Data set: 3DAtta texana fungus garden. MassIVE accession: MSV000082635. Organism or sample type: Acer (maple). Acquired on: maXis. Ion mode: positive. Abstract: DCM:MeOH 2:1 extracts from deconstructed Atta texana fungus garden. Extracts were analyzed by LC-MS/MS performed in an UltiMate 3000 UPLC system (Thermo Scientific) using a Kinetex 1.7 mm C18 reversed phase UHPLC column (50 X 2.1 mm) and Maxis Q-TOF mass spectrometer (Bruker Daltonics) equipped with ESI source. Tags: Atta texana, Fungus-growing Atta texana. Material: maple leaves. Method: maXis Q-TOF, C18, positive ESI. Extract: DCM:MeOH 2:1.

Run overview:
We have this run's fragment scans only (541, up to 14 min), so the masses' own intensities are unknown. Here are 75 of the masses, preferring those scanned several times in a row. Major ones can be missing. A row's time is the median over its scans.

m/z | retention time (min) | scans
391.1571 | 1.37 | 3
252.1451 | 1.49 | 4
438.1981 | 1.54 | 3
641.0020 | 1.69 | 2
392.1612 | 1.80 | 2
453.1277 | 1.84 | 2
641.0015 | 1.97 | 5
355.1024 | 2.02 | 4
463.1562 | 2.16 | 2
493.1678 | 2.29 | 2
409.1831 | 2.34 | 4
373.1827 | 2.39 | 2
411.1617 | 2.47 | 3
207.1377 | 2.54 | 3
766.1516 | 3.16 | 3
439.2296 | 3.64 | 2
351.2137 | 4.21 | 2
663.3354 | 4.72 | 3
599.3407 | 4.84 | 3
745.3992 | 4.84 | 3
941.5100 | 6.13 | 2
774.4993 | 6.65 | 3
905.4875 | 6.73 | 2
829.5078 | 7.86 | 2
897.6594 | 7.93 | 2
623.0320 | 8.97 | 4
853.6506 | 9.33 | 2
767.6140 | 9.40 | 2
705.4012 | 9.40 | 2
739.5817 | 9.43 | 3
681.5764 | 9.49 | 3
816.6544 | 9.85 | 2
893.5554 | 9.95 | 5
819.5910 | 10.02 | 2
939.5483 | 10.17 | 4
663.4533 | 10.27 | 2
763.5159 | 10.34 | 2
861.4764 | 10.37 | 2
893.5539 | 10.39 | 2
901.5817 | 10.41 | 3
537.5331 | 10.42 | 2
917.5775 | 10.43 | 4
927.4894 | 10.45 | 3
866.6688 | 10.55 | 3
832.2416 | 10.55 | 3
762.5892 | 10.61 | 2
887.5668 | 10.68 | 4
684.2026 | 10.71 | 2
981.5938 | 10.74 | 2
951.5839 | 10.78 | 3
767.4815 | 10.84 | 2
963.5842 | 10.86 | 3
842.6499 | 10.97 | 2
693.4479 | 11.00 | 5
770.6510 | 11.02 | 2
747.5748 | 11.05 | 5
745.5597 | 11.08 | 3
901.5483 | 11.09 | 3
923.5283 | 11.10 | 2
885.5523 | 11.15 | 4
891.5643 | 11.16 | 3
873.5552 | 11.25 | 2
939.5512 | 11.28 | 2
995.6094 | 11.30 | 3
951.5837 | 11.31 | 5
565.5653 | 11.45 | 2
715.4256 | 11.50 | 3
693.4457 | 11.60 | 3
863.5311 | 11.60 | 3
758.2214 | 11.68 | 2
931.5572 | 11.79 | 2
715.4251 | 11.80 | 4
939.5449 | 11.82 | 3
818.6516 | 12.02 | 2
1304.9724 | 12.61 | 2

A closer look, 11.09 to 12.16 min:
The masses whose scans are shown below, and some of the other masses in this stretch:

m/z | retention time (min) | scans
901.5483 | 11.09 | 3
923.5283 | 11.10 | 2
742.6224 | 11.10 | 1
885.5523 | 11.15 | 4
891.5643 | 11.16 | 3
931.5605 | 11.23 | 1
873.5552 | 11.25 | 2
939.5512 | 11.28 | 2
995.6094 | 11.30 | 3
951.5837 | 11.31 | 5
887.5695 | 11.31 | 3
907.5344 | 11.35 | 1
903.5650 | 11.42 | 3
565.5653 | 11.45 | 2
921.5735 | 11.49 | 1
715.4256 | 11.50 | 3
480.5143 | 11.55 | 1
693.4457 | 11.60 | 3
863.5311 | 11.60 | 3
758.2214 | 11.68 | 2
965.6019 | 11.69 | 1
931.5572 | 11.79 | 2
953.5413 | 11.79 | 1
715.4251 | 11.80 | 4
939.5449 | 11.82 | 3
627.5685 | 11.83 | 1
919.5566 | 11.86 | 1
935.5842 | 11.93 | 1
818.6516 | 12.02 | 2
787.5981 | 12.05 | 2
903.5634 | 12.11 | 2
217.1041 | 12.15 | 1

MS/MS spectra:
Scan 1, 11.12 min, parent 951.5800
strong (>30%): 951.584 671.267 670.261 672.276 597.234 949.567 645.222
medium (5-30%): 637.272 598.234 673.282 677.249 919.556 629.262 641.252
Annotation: Mass differences fit CH4O to 919.556.

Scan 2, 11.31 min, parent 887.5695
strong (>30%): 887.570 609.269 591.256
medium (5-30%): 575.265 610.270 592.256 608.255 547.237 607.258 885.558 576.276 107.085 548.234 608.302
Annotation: Fragments: 609.269 C35H37N4O6+, 608.302 C38H42NO6+, 591.256 C35H35N4O5+, 576.276 C37H38NO5+, 575.265 C35H35N4O4+, 107.085 C8H11+. Ion formula probably C55H75N4O6+. Likely class: Tetrapyrroles and derivatives.
Possible structures for C55H74N4O6 [M+H]+ (probability): Bacteriochlorophyll B, CC=C1c2cc3[nH]c4c(c3C)C(=O)C(C(=O)OC)c4c3nc(cc4[nH]c(cc(n2)C1C)c(C(C)=O)c4C)C(C)C3CCC(=O)OCC=C(C)CCCC(C)CCCC(C)CCCC(C)C 0.20; C=Cc1c2[nH]c(c1C)C=C1NC(=C3c4[nH]c(c(C)c4C(=O)C3C(=O)OC)C=c3[nH]c(c(C=O)c3CC)=C2)C(CCC(=O)OCC=C(C)CCCC(C)CCCC(C)CCCC(C)C)C1C 0.05; none of these 0.75

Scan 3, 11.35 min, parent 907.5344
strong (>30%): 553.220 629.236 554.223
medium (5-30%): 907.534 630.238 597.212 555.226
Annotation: Ion formula probably C55H72N4NaO6+.
Possible structures for C55H72N4O6 [M+Na]+ (probability): Pheophytin-b, C=Cc1c(C)c2cc3nc(c4c5[nH]c(cc6nc(cc1[nH]2)C(C=O)=C6CC)c(C)c5C(=O)C4C(=O)OC)C(CCC(=O)OCC=C(C)CCCC(C)CCCC(C)CCCC(C)C)C3C 0.13; none of these 0.87

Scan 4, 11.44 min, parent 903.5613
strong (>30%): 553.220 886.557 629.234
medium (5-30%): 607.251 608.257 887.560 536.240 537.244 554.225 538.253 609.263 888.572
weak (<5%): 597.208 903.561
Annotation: Ion formula probably C55H75N4O7+. Another ion of the same compound would help confirm this.

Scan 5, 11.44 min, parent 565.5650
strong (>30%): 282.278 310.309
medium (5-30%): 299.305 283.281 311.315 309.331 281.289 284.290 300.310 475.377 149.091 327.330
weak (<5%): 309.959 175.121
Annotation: [M+H]+ of C36H72N2O2; probably N-[2-(hexadecanoylamino)ethyl]octadecanamide, CCCCCCCCCCCCCCCCCC(=O)NCCNC(=O)CCCCCCCCCCCCCCC or a near isomer. Likely class: Fatty Acyls. A better scan would help confirm this.

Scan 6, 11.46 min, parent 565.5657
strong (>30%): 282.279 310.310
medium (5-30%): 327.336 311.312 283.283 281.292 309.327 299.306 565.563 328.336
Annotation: [M+H]+ of C36H72N2O2; probably N-[2-(hexadecanoylamino)ethyl]octadecanamide, CCCCCCCCCCCCCCCCCC(=O)NCCNC(=O)CCCCCCCCCCCCCCC or a near isomer.

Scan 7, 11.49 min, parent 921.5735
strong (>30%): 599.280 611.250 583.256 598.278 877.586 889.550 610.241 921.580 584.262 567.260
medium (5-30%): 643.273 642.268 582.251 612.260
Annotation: Mass differences fit CH4O to 889.550, CO2 to 877.586.

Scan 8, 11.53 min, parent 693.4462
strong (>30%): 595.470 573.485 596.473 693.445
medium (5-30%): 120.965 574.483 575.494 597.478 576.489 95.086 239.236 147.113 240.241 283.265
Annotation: Lipid PA 34:3 (C37H67O8P, [M+Na]+); chains and positions are not fixed.

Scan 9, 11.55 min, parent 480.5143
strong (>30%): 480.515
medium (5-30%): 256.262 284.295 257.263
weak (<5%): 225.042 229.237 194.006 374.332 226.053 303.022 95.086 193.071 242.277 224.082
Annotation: Ion formula probably C32H66NO+.

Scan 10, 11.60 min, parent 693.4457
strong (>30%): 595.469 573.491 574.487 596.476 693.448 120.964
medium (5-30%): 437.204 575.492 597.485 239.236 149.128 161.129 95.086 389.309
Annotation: Mass differences fit H3PO4 to 595.469. Ion formula probably C37H67NaO8P+. A better scan would help confirm this.

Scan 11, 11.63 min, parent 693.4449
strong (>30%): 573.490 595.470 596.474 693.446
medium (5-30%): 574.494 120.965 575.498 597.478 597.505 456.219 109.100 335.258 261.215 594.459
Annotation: Mass differences fit H3PO4 to 595.470. Ion formula probably C37H67NaO8P+. A better scan would help confirm this.

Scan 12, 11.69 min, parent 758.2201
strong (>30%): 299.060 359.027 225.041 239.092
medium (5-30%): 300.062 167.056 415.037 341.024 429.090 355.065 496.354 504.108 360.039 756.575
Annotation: Likely siloxane background ion.

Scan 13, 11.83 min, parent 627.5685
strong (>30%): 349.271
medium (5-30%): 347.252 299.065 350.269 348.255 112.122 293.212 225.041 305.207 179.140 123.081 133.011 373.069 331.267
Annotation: Formula candidates: C37H75N2O5+ 0.10.

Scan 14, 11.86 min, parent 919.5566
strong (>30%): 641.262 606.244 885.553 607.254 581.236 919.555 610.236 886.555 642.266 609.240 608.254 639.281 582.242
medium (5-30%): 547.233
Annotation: Ion formula probably C55H75N4O8+. Likely class: Tetrapyrroles and derivatives.
Possible structures for C55H74N4O8 [M+H]+ (probability): C=CC1=C(C)C2=NC1=CC1=NC(=C(CC)C1=CO)C=C1N=C(C(C(=O)O)=C1C)C(C(O)(O)C(C)=O)=C1NC(=C2)C(C)C1CCC(=O)OCC=C(C)CCCC(C)CCCC(C)CCCC(C)C 0.20; none of these 0.80

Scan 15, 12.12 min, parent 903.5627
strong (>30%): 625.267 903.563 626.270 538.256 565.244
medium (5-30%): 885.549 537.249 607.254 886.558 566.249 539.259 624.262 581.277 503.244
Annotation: Mass differences fit H2O to 885.549. Ion formula probably C55H75N4O7+. The call may need more than this one scan.
Possible structures for C55H74N4O7 [M+H]+ (probability): C=Cc1c(C)c2cc3nc(c4c5nc(cc6[nH]c(cc1[nH]2)c(C)c6CC)C(C)=C5C(=O)OC4(O)C(=O)OC)C(CCC(=O)OCC=C(C)CCCC(C)CCCC(C)CCCC(C)C)C3C 0.11; none of these 0.89

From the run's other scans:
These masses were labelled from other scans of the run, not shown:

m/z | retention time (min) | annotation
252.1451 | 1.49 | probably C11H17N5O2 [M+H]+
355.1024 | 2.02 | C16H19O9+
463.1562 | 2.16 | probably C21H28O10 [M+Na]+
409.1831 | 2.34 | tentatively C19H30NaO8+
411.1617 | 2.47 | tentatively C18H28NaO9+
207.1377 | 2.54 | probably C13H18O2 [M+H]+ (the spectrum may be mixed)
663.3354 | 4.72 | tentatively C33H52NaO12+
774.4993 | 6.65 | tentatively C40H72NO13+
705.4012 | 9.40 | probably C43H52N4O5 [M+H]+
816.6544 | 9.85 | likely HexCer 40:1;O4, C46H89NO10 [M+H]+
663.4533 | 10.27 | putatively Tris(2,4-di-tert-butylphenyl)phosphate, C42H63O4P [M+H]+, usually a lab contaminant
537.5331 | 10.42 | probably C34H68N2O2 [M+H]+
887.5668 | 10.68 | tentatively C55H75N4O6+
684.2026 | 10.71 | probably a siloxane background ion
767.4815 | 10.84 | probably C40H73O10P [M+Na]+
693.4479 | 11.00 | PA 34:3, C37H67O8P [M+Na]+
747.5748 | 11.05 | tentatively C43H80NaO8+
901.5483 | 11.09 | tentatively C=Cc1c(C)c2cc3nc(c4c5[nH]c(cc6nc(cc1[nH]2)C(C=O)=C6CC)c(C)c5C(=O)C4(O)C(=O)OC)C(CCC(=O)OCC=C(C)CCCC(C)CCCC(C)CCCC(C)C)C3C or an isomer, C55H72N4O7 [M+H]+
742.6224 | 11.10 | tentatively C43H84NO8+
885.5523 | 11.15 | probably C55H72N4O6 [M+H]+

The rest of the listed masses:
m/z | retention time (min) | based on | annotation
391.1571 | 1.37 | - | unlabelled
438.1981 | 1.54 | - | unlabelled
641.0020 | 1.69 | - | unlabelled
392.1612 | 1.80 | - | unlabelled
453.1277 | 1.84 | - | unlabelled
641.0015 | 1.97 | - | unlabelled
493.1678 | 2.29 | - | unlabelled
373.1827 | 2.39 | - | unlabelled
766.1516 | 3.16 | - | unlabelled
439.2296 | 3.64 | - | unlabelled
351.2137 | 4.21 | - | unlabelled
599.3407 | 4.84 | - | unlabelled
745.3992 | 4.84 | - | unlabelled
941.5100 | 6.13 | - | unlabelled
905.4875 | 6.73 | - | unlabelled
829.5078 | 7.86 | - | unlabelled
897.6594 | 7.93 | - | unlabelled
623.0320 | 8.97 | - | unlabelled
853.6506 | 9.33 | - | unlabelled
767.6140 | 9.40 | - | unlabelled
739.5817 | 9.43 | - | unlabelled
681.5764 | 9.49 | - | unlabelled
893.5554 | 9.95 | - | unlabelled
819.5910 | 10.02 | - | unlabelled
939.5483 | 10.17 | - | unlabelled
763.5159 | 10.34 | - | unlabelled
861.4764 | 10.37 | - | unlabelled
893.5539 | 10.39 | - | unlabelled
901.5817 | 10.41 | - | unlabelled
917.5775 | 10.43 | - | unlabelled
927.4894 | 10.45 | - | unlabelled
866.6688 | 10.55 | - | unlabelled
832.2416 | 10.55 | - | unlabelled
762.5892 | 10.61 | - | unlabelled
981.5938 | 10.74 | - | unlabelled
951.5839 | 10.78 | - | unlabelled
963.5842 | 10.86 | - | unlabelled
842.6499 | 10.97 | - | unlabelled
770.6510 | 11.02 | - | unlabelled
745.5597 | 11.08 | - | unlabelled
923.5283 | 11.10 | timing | probably [M+Na]+ of the molecule that gives 901.5483 (C55H72N4O7)
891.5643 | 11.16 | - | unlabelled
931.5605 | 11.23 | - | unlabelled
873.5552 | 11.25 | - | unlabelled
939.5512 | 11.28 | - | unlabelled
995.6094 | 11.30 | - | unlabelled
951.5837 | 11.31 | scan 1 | unlabelled
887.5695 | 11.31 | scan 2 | tentatively C55H75N4O6+
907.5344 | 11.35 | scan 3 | tentatively C55H72N4NaO6+
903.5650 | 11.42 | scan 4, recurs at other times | tentatively C55H75N4O7+ (perhaps background, or a peak's tail)
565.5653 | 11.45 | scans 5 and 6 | likely N-[2-(hexadecanoylamino)ethyl]octadecanamide or an isomer, C36H72N2O2 [M+H]+, usually a lab contaminant
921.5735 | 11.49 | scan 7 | unlabelled
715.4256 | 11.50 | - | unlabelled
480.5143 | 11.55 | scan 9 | tentatively C32H66NO+
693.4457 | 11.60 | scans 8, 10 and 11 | PA 34:3, C37H67O8P [M+Na]+
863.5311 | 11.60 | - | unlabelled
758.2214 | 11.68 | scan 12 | probably a siloxane background ion
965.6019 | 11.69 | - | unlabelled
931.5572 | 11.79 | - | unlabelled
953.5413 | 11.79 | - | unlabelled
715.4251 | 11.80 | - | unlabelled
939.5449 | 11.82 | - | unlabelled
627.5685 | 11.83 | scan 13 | unlabelled
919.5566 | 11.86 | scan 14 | tentatively C55H75N4O8+
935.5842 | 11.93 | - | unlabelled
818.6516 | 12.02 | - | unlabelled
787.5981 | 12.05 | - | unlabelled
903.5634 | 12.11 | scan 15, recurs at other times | tentatively C55H75N4O7+ (perhaps background, or a peak's tail)
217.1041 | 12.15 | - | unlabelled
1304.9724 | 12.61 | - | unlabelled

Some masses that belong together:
- At 11.09 min, 2 masses probably come from one molecule, tentatively C=Cc1c(C)c2cc3nc(c4c5[nH]c(cc6nc(cc1[nH]2)C(C=O)=C6CC)c(C)c5C(=O)C4(O)C(=O)OC)C(CCC(=O)OCC=C(C)CCCC(C)CCCC(C)CCCC(C)C)C3C or an isomer (C55H72N4O7): 901.5483 [M+H]+ and 923.5283 [M+Na]+.